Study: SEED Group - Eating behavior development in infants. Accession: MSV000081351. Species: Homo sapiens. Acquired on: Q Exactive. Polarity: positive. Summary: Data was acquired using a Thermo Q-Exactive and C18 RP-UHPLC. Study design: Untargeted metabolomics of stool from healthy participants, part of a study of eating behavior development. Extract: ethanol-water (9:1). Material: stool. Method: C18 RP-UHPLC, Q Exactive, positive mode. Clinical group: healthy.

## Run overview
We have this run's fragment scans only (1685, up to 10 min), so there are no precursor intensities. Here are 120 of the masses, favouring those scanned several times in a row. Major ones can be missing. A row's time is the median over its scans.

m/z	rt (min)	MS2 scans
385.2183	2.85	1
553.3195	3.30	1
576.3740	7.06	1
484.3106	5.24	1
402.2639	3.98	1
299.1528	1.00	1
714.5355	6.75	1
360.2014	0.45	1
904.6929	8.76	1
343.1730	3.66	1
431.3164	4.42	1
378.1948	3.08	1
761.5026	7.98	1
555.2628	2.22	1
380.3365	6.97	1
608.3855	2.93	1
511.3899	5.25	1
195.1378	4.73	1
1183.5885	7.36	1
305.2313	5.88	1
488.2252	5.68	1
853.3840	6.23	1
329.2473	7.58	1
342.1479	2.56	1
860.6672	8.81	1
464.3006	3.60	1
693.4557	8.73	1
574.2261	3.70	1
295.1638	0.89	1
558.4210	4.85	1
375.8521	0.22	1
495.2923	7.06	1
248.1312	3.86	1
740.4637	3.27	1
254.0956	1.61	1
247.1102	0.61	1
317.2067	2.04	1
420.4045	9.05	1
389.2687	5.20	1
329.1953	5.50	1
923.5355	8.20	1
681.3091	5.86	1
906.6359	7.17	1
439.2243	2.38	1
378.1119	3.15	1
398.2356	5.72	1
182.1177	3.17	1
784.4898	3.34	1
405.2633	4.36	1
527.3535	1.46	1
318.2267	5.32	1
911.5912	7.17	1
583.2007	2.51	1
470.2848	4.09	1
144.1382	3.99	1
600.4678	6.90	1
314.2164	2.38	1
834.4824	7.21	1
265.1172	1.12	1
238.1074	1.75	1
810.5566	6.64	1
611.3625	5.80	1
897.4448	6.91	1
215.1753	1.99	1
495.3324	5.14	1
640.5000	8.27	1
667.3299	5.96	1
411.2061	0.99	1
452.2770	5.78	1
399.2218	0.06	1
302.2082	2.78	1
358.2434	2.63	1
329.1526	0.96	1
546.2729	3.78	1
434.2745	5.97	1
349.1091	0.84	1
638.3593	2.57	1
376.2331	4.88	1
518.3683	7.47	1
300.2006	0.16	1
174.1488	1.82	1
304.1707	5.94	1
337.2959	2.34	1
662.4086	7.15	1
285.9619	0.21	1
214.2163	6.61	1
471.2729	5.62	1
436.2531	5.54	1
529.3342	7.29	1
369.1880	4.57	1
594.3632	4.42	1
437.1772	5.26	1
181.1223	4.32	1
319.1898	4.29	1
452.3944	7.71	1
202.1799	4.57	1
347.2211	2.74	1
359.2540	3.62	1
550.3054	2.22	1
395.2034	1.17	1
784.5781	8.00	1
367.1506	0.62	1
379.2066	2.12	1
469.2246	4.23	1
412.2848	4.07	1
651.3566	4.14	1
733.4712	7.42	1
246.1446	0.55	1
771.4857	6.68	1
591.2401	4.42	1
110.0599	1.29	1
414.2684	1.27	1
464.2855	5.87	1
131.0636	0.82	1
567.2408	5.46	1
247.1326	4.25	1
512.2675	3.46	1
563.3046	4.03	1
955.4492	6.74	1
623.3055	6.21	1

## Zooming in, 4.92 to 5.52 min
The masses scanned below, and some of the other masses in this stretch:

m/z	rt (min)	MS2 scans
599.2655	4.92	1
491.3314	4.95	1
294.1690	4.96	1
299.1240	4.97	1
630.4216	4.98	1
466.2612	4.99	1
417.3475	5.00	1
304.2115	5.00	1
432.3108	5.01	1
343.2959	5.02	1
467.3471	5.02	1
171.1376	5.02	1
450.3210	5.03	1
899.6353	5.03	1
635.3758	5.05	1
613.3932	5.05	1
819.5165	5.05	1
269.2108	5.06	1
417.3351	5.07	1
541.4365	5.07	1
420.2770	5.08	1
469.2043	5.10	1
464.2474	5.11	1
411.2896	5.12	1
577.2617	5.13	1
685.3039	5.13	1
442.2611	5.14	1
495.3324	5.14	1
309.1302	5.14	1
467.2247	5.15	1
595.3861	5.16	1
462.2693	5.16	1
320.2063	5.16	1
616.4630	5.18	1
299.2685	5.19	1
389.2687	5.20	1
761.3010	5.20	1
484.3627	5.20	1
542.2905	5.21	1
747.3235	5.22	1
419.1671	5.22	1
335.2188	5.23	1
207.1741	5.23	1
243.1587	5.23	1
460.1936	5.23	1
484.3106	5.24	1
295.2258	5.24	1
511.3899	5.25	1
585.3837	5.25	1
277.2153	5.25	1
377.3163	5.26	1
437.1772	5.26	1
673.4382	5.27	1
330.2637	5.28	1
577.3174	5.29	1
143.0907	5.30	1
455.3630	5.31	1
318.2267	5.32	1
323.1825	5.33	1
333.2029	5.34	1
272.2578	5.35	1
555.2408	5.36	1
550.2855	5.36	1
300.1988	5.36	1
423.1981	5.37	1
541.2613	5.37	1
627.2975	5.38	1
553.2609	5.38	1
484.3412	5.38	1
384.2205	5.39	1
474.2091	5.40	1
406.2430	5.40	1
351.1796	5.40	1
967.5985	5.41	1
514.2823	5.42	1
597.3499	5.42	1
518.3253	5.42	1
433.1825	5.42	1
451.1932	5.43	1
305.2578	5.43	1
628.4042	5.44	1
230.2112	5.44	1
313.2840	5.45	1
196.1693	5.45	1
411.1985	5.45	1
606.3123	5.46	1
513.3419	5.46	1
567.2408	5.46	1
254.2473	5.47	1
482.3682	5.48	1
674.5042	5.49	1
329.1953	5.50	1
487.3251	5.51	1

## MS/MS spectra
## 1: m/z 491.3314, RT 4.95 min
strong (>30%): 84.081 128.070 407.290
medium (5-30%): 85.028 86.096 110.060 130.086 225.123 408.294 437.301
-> C24H47N2O8+; most likely C24H46N2O8 as [M+H]+. No structure assigned. Estimated probability 0.95.
Annotated peaks:
- 84.081: C5H10N+
- 85.028: C4H5O2+
- 86.096: C5H12N+
- 110.060: C6H8NO+
- 128.070: C6H10NO2+
- 130.086: C6H12NO2+
- 225.123: C11H17N2O3+
- 407.290: C23H39N2O4+
- 437.301: C24H41N2O5+ loss of 3 H2O
Chance of each structure for C24H46N2O8 [M+H]+:
- CCCCCCCCCCCC(=O)NC(CCCCNC1C(O)OC(CO)C(O)C1O)C(=O)O (in silico): 0.06
- CCCCCCCCCCCC(=O)NCCCCC(NCC(=O)C(O)C(O)C(O)CO)C(=O)O (in silico): 0.04
- none of these: 0.90

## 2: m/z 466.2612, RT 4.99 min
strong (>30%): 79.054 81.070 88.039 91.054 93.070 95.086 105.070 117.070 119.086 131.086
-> Formula only (level 4): ion C25H40NO5S+; adduct uncertain.
Annotated peaks:
- 79.054: C6H7+
- 81.070: C6H9+
- 88.039: C3H6NO2+
- 91.054: C7H7+
- 93.070: C7H9+
- 95.086: C7H11+
- 105.070: C8H9+
- 117.070: C9H9+
- 119.086: C9H11+
- 131.086: C10H11+

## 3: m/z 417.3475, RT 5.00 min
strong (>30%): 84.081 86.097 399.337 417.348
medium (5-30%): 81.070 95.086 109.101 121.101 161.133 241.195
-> Tentative composition C26H45N2O2+. Estimated probability 0.51.
Annotated peaks:
- 81.070: C6H9+
- 84.081: C5H10N+
- 86.097: C5H12N+
- 95.086: C7H11+
- 109.101: C8H13+
- 121.101: C9H13+
- 161.133: C12H17+
- 241.195: C18H25+ loss of C8H20N2O2
- 399.337: C26H43N2O+ loss of H2O
- 417.348: precursor

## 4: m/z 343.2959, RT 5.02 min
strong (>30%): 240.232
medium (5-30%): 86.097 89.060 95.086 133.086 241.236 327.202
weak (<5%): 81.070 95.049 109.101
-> Level 3: C19H38N2O3 | [M+H]+ | Lauramidopropyl betaine or isomer | CCCCCCCCCCCC(=O)NCCC[N+](C)(C)CC(=O)[O-] Chain, branch and double-bond positions are not determined. Belongs to Carboxylic acids and derivatives.
Annotated peaks:
- 81.070: C6H9+
- 95.086: C7H11+
- 109.101: C8H13+
- 240.232: C15H30NO+ loss of C4H9NO2

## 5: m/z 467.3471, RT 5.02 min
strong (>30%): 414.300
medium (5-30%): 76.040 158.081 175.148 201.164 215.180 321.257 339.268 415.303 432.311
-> Tentative: Glycoursodeoxycholic acid (C26H43NO5, [M+NH4]+), CC(CCC(=O)NCC(=O)O)C1CCC2C3C(O)CC4CC(O)CCC4(C)C3CCC12C, or a close isomer.
Annotated peaks:
- 76.040: C2H6NO2+
- 158.081: C7H12NO3+
- 175.148: C13H19+
- 201.164: C15H21+
- 215.180: C16H23+
- 321.257: C24H33+
- 339.268: C24H35O+
- 414.300: C26H40NO3+ loss of 2 H2O + NH3
- 432.311: C26H42NO4+ loss of H2O + NH3

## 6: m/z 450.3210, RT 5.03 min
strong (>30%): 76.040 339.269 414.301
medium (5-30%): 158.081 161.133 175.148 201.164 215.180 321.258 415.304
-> Appears at about the same time as scan 5, and the two masses fit one molecule, C26H43NO5, as [M+NH4]+ there and [M+H]+ here. C26H43NO5, seen as [M+H]+. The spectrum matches Glycoursodeoxycholic acid, CC(CCC(=O)NCC(=O)O)C1CCC2C3C(O)CC4CC(O)CCC4(C)C3CCC12C (MSI level 2). Stereochemistry is not determined.
Annotated peaks:
- 76.040: C2H6NO2+
- 158.081: C7H12NO3+ (piece *C(C)CCC(=O)NCC(=O)O)
- 161.133: C12H17+
- 175.148: C13H19+
- 201.164: C15H21+
- 215.180: C16H23+
- 321.258: C24H33+
- 339.269: C24H35O+
- 414.301: C26H40NO3+ loss of 2 H2O

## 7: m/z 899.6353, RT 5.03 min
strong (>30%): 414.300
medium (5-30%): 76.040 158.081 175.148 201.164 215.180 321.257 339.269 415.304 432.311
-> Appears at about the same time as scan 6, and the two masses fit one molecule, C26H43NO5, as [M+H]+ there and [2M+H]+ here. So this ion is probably C52H87N2O10+.
Annotated peaks:
- 76.040: C2H6NO2+
- 158.081: C7H12NO3+
- 175.148: C13H19+
- 201.164: C15H21+
- 215.180: C16H23+
- 321.257: C24H33+
- 339.269: C24H35O+
- 414.300: C26H40NO3+
- 432.311: C26H42NO4+

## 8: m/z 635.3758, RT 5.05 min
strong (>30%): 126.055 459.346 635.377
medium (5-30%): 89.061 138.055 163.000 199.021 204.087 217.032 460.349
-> C33H56NaO10+; most likely C33H56O10 as [M+Na]+. No structure assigned. Estimated probability 0.90. Likely class: Steroids and steroid derivatives. Another ion of the same compound would help confirm this.
Annotated peaks:
- 163.000: C6H4NaO4+
- 199.021: C6H8NaO6+
- 217.032: C6H10NaO7+
- 459.346: C27H48NaO4+ loss of C6H8O6
- 635.377: precursor

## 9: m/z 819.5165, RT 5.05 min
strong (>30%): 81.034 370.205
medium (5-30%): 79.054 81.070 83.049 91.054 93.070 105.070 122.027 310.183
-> Small ions: 105.070 C8H9+, 93.070 C7H9+, 91.054 C7H7+, 83.049 C5H7O+, 81.070 C6H9+, 81.034 C5H5O+, 79.054 C6H7+. Often a marker: 91.054 (benzyl or tropylium); isomers are possible. No formula scored well. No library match.

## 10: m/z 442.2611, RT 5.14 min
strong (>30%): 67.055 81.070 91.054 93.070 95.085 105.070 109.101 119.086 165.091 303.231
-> C23H40NO5S+; most likely C23H39NO5S as [M+H]+. No structure assigned. Estimated probability 0.79.
Annotated peaks:
- 67.055: C5H7+
- 81.070: C6H9+
- 91.054: C7H7+
- 93.070: C7H9+
- 95.085: C7H11+
- 105.070: C8H9+
- 109.101: C8H13+
- 119.086: C9H11+
- 165.091: C10H13O2+
- 303.231: C20H31O2+ loss of C3H9NO3S

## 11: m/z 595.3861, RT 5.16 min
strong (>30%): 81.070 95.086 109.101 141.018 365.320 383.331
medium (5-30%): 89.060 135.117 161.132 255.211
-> Small ions: 161.132 C12H17+, 135.117 C10H15+, 109.101 C8H13+, 95.086 C7H11+, 89.060 C4H9O2+, 81.070 C6H9+. Often a marker: 89.060 (polyethylene glycol unit); isomers are possible. No formula scored well. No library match.

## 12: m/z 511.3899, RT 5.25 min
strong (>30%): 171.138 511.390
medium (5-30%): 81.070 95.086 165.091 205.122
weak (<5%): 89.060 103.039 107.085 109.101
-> Small ions: 171.138 C10H19O2+, 109.101 C8H13+, 107.085 C8H11+, 103.039 C4H7O3+, 95.086 C7H11+, 89.060 C4H9O2+, 81.070 C6H9+. Ranked ion formulas (unconfirmed): C32H51N2O3+ 0.31. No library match.

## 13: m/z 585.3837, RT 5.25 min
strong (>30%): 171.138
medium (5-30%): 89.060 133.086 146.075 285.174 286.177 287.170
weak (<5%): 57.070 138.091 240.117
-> Ion formula C28H57O12+; adduct and structure open. Estimated probability 0.99.
Annotated peaks:
- 57.070: C4H9+
- 89.060: C4H9O2+
- 171.138: C10H19O2+

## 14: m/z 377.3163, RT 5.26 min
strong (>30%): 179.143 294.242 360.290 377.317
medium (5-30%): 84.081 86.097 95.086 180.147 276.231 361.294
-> Ion formula C23H41N2O2+; adduct and structure open. Estimated probability 0.99.
Annotated peaks:
- 84.081: C5H10N+
- 86.097: C5H12N+
- 95.086: C7H11+
- 179.143: C12H19O+ loss of C11H22N2O
- 276.231: C18H30NO+ loss of C5H11NO
- 294.242: C18H32NO2+ loss of C5H9N
- 360.290: C23H38NO2+ loss of NH3
- 377.317: precursor

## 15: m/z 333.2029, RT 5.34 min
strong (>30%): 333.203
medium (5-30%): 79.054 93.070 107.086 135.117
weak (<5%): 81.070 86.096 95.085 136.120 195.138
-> Ranked ion formulas (unconfirmed): C15H29N2O6+ 0.55. Top candidate: [M+H]+ of C15H28N2O6. If C15H29N2O6+: assigned product ions: 195.138 C12H19O2+, 135.117 C10H15+, 107.086 C8H11+, 95.085 C7H11+, 93.070 C7H9+, 86.096 C5H12N+, 81.070 C6H9+, 79.054 C6H7+. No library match.

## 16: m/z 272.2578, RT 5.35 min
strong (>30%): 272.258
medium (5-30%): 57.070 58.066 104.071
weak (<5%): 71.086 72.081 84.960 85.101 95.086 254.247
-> Likely 2-(Dodecyldimethylammonio)acetate, CCCCCCCCCCCC[N+](C)(C)CC(=O)[O-] or a close isomer (C16H33NO2, [M+H]+). Estimated probability 0.82. Likely class: Carboxylic acids and derivatives.
Annotated peaks:
- 57.070: C4H9+
- 58.066: C3H8N+
- 71.086: C5H11+
- 72.081: C4H10N+
- 85.101: C6H13+ loss of C10H21NO2
- 95.086: C7H11+
- 104.071: C4H10NO2+ loss of C12H24
- 254.247: C16H32NO+ loss of H2O
- 272.258: precursor

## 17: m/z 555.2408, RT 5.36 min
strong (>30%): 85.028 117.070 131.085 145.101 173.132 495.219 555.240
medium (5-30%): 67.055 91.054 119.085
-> C25H40NaO12+; most likely C25H40O12 as [M+Na]+. No structure assigned. Another ion of the same compound would help confirm this. Estimated probability 0.73.
Annotated peaks:
- 67.055: C5H7+
- 85.028: C4H5O2+
- 91.054: C7H7+
- 117.070: C9H9+
- 119.085: C9H11+
- 131.085: C10H11+
- 145.101: C11H13+
- 173.132: C13H17+
- 495.219: C23H36NaO10+ loss of C2H4O2
- 555.240: precursor

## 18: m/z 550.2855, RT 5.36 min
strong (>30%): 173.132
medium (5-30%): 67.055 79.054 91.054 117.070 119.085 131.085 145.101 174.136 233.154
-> Elutes with scan 17, and together they fit one molecule, C25H40O12, as [M+Na]+ there and [M+NH4]+ here. So this ion is probably C25H44NO12+.
Annotated peaks:
- 67.055: C5H7+
- 79.054: C6H7+
- 91.054: C7H7+
- 117.070: C9H9+
- 119.085: C9H11+
- 131.085: C10H11+
- 145.101: C11H13+
- 173.132: C13H17+
- 233.154: C15H21O2+

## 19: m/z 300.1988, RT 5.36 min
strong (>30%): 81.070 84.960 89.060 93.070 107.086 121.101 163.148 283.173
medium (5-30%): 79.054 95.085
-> Ion formula C16H30NO2S+; adduct and structure open. This scan alone may not settle the call. Estimated probability 0.92.
Annotated peaks:
- 79.054: C6H7+
- 81.070: C6H9+
- 93.070: C7H9+
- 95.085: C7H11+
- 107.086: C8H11+ loss of C8H19NO2S
- 121.101: C9H13+ loss of C7H17NO2S
- 163.148: C12H19+ loss of C4H11NO2S
- 283.173: C16H27O2S+ loss of NH3

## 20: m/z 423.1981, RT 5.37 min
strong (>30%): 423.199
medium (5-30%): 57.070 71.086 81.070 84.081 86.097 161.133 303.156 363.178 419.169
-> Mass differences fit C2H4O2 to 363.178. Small ions: 161.133 C12H17+, 86.097 C5H12N+, 84.081 C5H10N+, 81.070 C6H9+, 71.086 C5H11+, 57.070 C4H9+. Often a marker: 86.097 (leucine or isoleucine immonium), 84.081 (lysine or pipecolate immonium); isomers are possible. No formula scored well. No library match.

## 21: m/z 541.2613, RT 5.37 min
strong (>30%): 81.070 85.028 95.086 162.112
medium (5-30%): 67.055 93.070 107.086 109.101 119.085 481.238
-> Small ions: 162.112 C7H16NO3+, 119.085 C9H11+, 109.101 C8H13+, 107.086 C8H11+, 95.086 C7H11+, 93.070 C7H9+, 85.028 C4H5O2+, 81.070 C6H9+, 67.055 C5H7+. No formula scored well. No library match.

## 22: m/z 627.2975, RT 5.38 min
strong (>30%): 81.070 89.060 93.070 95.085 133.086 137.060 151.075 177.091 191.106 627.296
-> Small ions: 95.085 C7H11+, 93.070 C7H9+, 89.060 C4H9O2+, 81.070 C6H9+. Often a marker: 89.060 (polyethylene glycol unit); isomers are possible. Ranked ion formulas (unconfirmed): C26H47N2O15+ 0.13. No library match.

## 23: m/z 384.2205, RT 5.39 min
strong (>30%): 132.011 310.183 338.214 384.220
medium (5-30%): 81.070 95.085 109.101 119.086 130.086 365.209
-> C20H34NO4S+; most likely C20H33NO4S as [M+H]+. No structure assigned. Estimated probability 0.95.
Annotated peaks:
- 81.070: C6H9+
- 95.085: C7H11+
- 109.101: C8H13+
- 119.086: C9H11+
- 130.086: C6H12NO2+
- 132.011: C4H6NO2S+
- 310.183: C17H28NO2S+ loss of C3H6O2
- 338.214: C19H32NO2S+ loss of CH2O2
- 384.220: precursor

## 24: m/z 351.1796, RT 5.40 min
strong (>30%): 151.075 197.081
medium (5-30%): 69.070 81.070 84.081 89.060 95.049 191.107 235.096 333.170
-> Mass differences fit H2O to 333.170. Small ions: 95.049 C6H7O+, 89.060 C4H9O2+, 84.081 C5H10N+, 81.070 C6H9+, 69.070 C5H9+. Often a marker: 84.081 (lysine or pipecolate immonium); isomers are possible. No formula scored well. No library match.

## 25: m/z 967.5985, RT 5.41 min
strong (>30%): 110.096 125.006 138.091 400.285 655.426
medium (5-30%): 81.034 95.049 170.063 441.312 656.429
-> Small ions: 138.091 C8H12NO+, 110.096 C7H12N+, 95.049 C6H7O+, 81.034 C5H5O+. No formula scored well. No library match.

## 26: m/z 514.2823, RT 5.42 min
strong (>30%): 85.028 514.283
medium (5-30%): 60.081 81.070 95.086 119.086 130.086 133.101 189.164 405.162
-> Ranked ion formulas (unconfirmed): C26H44NO7S+ 0.56. If C26H44NO7S+: fragment formulas: 189.164 C14H21+, 130.086 C6H12NO2+, 119.086 C9H11+, 95.086 C7H11+, 85.028 C4H5O2+, 81.070 C6H9+, 60.081 C3H10N+. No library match.

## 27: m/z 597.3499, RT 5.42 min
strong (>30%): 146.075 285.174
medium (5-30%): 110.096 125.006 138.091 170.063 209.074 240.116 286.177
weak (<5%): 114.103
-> Small ions: 138.091 C8H12NO+, 110.096 C7H12N+. No formula scored well. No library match.

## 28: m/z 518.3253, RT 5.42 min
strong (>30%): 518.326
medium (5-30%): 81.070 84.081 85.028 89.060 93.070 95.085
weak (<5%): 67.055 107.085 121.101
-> Small ions: 121.101 C9H13+, 107.085 C8H11+, 95.085 C7H11+, 93.070 C7H9+, 89.060 C4H9O2+, 85.028 C4H5O2+, 84.081 C5H10N+, 81.070 C6H9+, 67.055 C5H7+. Often a marker: 89.060 (polyethylene glycol unit), 84.081 (lysine or pipecolate immonium); isomers are possible. Ranked ion formulas (unconfirmed): C26H49NO7P+ 0.10; C25H48N3O6S+ 0.09. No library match.

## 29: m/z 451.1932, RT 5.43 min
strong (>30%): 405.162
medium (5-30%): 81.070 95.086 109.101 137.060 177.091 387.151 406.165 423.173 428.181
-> Small ions: 109.101 C8H13+, 95.086 C7H11+, 81.070 C6H9+. No formula scored well. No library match.

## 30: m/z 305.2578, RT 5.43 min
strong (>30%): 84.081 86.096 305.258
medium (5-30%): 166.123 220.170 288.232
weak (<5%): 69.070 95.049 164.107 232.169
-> Tentative composition C19H33N2O+. Estimated probability 0.70.
Annotated peaks:
- 69.070: C5H9+
- 84.081: C5H10N+
- 86.096: C5H12N+
- 95.049: C6H7O+
- 164.107: C10H14NO+ loss of C9H19N
- 166.123: C10H16NO+ loss of C9H17N
- 220.170: C14H22NO+ loss of C5H11N
- 232.169: C15H22NO+ loss of C4H11N
- 288.232: C19H30NO+ loss of NH3
- 305.258: precursor

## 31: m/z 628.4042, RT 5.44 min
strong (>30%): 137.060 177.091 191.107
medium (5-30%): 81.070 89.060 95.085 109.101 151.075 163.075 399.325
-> Ranked ion formulas (unconfirmed): C33H58NO10+ 0.78. If C33H58NO10+: peaks explained: 399.325 C27H43O2+, 191.107 C12H15O2+, 177.091 C11H13O2+, 163.075 C10H11O2+, 151.075 C9H11O2+, 137.060 C8H9O2+, 109.101 C8H13+, 95.085 C7H11+, 89.060 C4H9O2+, 81.070 C6H9+. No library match.

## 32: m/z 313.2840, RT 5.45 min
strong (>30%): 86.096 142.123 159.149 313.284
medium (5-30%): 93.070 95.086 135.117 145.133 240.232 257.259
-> Ranked ion formulas (unconfirmed): C18H37N2O2+ 0.52. If C18H37N2O2+: fragments: 257.259 C15H33N2O+, 240.232 C15H30NO+, 159.149 C8H19N2O+, 145.133 C7H17N2O+, 142.123 C8H16NO+, 135.117 C10H15+, 95.086 C7H11+, 93.070 C7H9+, 86.096 C5H12N+. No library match.

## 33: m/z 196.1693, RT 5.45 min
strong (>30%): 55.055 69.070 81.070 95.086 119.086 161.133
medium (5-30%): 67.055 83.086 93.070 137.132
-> Ion formula C12H22NO+; adduct and structure open. Estimated probability 0.98.
Annotated peaks:
- 55.055: C4H7+ loss of C8H15NO
- 67.055: C5H7+ loss of C7H15NO
- 69.070: C5H9+ loss of C7H13NO
- 81.070: C6H9+ loss of C6H13NO
- 83.086: C6H11+ loss of C6H11NO
- 93.070: C7H9+ loss of C5H13NO
- 95.086: C7H11+ loss of C5H11NO
- 119.086: C9H11+
- 137.132: C10H17+ loss of C2H5NO
- 161.133: C12H17+ loss of H2O + NH3

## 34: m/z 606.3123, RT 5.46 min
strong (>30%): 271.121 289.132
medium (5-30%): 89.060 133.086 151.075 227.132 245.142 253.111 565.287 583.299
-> Ion formula C28H48NO13+; adduct and structure open. This scan alone may not settle the call. Estimated probability 0.92.
Annotated peaks:
- 89.060: C4H9O2+
- 151.075: C9H11O2+
- 253.111: C16H15NO2+•
- 271.121: C16H17NO3+•
- 289.132: C16H19NO4+•
- 565.287: C26H45O13+ loss of C2H3N

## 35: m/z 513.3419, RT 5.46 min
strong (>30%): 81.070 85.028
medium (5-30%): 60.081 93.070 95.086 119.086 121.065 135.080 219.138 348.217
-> Small ions: 135.080 C9H11O+, 121.065 C8H9O+, 119.086 C9H11+, 95.086 C7H11+, 93.070 C7H9+, 85.028 C4H5O2+, 81.070 C6H9+, 60.081 C3H10N+. Often a marker: 85.028 (the acylcarnitine marker); isomers are possible. No formula scored well. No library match.

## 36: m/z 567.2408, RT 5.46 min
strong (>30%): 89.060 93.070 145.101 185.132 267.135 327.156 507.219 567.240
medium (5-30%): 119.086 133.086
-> Mass differences fit C2H4O2 to 507.219. Small ions: 145.101 C11H13+, 119.086 C9H11+, 93.070 C7H9+, 89.060 C4H9O2+. Often a marker: 89.060 (polyethylene glycol unit); isomers are possible. No formula scored well. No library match.

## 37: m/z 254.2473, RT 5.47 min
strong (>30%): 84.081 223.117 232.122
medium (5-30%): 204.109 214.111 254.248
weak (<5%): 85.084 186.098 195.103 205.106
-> Tentative composition C16H32NO+. Some main peaks are unassigned, so the spectrum may be mixed.

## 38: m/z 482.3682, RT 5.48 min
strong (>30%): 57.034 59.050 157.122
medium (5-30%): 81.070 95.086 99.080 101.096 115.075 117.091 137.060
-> C24H52NO8+; most likely C24H48O8 as [M+NH4]+. No structure assigned. Estimated probability 0.87.
Annotated peaks:
- 57.034: C3H5O+
- 59.050: C3H7O+
- 81.070: C6H9+
- 95.086: C7H11+
- 99.080: C6H11O+
- 101.096: C6H13O+
- 115.075: C6H11O2+
- 117.091: C6H13O2+
- 137.060: C8H9O2+
- 157.122: C9H17O2+
Chance of each structure for C24H48O8 [M+NH4]+:
- C=CCOCC(C)OCC(C)OCC(C)OCC(C)OCC(C)OCC(C)OCC(C)O (in silico): 0.10
- 1,5,9,13,17,21,25,29-octaoxacyclodotriacontane, C1COCCCOCCCOCCCOCCCOCCCOCCCOCCCOC1: 0.08
- none of these: 0.82

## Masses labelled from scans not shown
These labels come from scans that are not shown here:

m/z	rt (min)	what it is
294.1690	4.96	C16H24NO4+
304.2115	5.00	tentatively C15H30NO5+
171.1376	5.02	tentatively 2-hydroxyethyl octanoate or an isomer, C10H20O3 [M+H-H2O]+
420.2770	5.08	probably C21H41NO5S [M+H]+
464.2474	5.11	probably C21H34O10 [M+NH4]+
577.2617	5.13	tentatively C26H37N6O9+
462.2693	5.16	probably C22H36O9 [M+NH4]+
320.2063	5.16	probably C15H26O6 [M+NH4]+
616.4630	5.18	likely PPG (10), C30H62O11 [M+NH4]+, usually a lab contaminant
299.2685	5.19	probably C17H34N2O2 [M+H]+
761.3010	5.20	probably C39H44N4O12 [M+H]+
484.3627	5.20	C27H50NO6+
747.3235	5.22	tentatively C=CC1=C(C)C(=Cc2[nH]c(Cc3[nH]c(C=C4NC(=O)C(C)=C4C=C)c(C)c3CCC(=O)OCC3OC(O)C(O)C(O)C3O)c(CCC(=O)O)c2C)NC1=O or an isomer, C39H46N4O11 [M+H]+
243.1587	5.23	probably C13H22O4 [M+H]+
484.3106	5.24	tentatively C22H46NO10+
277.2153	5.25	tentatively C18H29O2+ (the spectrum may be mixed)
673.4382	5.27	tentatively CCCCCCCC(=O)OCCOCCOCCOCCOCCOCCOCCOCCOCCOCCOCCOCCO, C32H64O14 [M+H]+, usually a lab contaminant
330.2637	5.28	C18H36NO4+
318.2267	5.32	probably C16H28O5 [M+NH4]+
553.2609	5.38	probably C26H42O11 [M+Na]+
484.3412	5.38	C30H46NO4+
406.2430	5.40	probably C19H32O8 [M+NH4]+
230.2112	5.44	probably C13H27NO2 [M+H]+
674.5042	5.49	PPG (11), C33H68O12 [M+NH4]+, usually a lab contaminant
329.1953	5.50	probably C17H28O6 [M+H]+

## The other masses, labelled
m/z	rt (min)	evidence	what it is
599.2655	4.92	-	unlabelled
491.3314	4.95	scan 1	probably C24H46N2O8 [M+H]+
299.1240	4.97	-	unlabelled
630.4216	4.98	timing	probably [M+NH4]+ of the molecule that gives 635.3758 (C33H56O10)
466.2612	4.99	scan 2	C25H40NO5S+
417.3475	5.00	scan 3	tentatively C26H45N2O2+
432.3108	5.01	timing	probably [M+H-H2O]+ of the molecule that gives 450.3210 (putatively Glycoursodeoxycholic acid)
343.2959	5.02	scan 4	tentatively Lauramidopropyl betaine or an isomer, C19H38N2O3 [M+H]+, usually a lab contaminant
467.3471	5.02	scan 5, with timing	probably [M+NH4]+ of the molecule that gives 450.3210 (putatively Glycoursodeoxycholic acid)
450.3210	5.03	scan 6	putatively Glycoursodeoxycholic acid, C26H43NO5 [M+H]+
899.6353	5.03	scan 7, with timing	probably [2M+H]+ of the molecule that gives 450.3210 (putatively Glycoursodeoxycholic acid)
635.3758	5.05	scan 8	probably C33H56O10 [M+Na]+
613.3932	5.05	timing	probably [M+H]+ of the molecule that gives 635.3758 (C33H56O10)
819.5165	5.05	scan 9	unlabelled
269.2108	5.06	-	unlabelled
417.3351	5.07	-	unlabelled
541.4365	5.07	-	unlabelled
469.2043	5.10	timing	probably [M+Na]+ of the molecule that gives 464.2474 (C21H34O10)
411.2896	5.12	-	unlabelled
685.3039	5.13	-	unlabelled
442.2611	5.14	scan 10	probably C23H39NO5S [M+H]+
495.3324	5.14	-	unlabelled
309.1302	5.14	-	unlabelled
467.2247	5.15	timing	probably [M+Na]+ of the molecule that gives 462.2693 (C22H36O9)
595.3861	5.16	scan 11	unlabelled
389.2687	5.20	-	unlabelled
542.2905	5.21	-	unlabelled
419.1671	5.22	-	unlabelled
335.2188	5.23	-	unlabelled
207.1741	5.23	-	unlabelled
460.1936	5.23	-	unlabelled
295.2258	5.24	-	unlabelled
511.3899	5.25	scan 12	unlabelled
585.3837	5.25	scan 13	C28H57O12+
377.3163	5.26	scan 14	C23H41N2O2+
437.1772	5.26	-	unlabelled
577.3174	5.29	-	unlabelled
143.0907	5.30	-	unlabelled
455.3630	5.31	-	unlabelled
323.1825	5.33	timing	probably [M+Na]+ of the molecule that gives 318.2267 (C16H28O5)
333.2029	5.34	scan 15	unlabelled
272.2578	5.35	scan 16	likely 2-(Dodecyldimethylammonio)acetate or an isomer, C16H33NO2 [M+H]+, usually a lab contaminant
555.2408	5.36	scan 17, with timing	probably [M+Na]+ of the molecule that gives 550.2855 (C25H40O12)
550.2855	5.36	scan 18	probably C25H40O12 [M+NH4]+
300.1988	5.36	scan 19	probably C16H30NO2S+
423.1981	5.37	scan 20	unlabelled
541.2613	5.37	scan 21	unlabelled
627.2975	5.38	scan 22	unlabelled
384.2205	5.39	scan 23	probably C20H33NO4S [M+H]+
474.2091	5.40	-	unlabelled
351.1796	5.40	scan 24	unlabelled
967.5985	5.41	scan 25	unlabelled
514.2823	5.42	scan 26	unlabelled
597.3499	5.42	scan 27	unlabelled
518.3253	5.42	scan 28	unlabelled
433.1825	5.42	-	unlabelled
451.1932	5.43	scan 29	unlabelled
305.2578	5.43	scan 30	tentatively C19H33N2O+
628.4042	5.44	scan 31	unlabelled
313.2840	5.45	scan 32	unlabelled
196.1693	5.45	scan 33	C12H22NO+
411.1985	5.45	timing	probably [M+Na]+ of the molecule that gives 406.2430 (C19H32O8)
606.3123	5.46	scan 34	probably C28H48NO13+
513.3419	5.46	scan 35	unlabelled
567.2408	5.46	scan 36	unlabelled
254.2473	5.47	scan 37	tentatively C16H32NO+ (the spectrum may be mixed)
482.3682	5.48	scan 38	probably C24H48O8 [M+NH4]+
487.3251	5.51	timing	probably [M+Na]+ of the molecule that gives 482.3682 (C24H48O8)

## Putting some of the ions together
- At 5.03 min, 4 masses probably come from one molecule, putatively Glycoursodeoxycholic acid (C26H43NO5): 450.3210 [M+H]+, 467.3471 [M+NH4]+, 432.3108 [M+H-H2O]+ and 899.6353 [2M+H]+.
- At 5.05 min, 3 masses probably come from one molecule, C33H56O10: 635.3758 [M+Na]+, 613.3932 [M+H]+ and 630.4216 [M+NH4]+.
- At 5.11 min, 2 masses probably come from one molecule, C21H34O10: 464.2474 [M+NH4]+ and 469.2043 [M+Na]+.
- At 5.16 min, 2 masses probably come from one molecule, C22H36O9: 462.2693 [M+NH4]+ and 467.2247 [M+Na]+.
- At 5.32 min, 2 masses probably come from one molecule, C16H28O5: 318.2267 [M+NH4]+ and 323.1825 [M+Na]+.
- At 5.36 min, 2 masses probably come from one molecule, C25H40O12: 550.2855 [M+NH4]+ and 555.2408 [M+Na]+.
- At 5.40 min, 2 masses probably come from one molecule, C19H32O8: 406.2430 [M+NH4]+ and 411.1985 [M+Na]+.
- At 5.48 min, 2 masses probably come from one molecule, C24H48O8: 482.3682 [M+NH4]+ and 487.3251 [M+Na]+.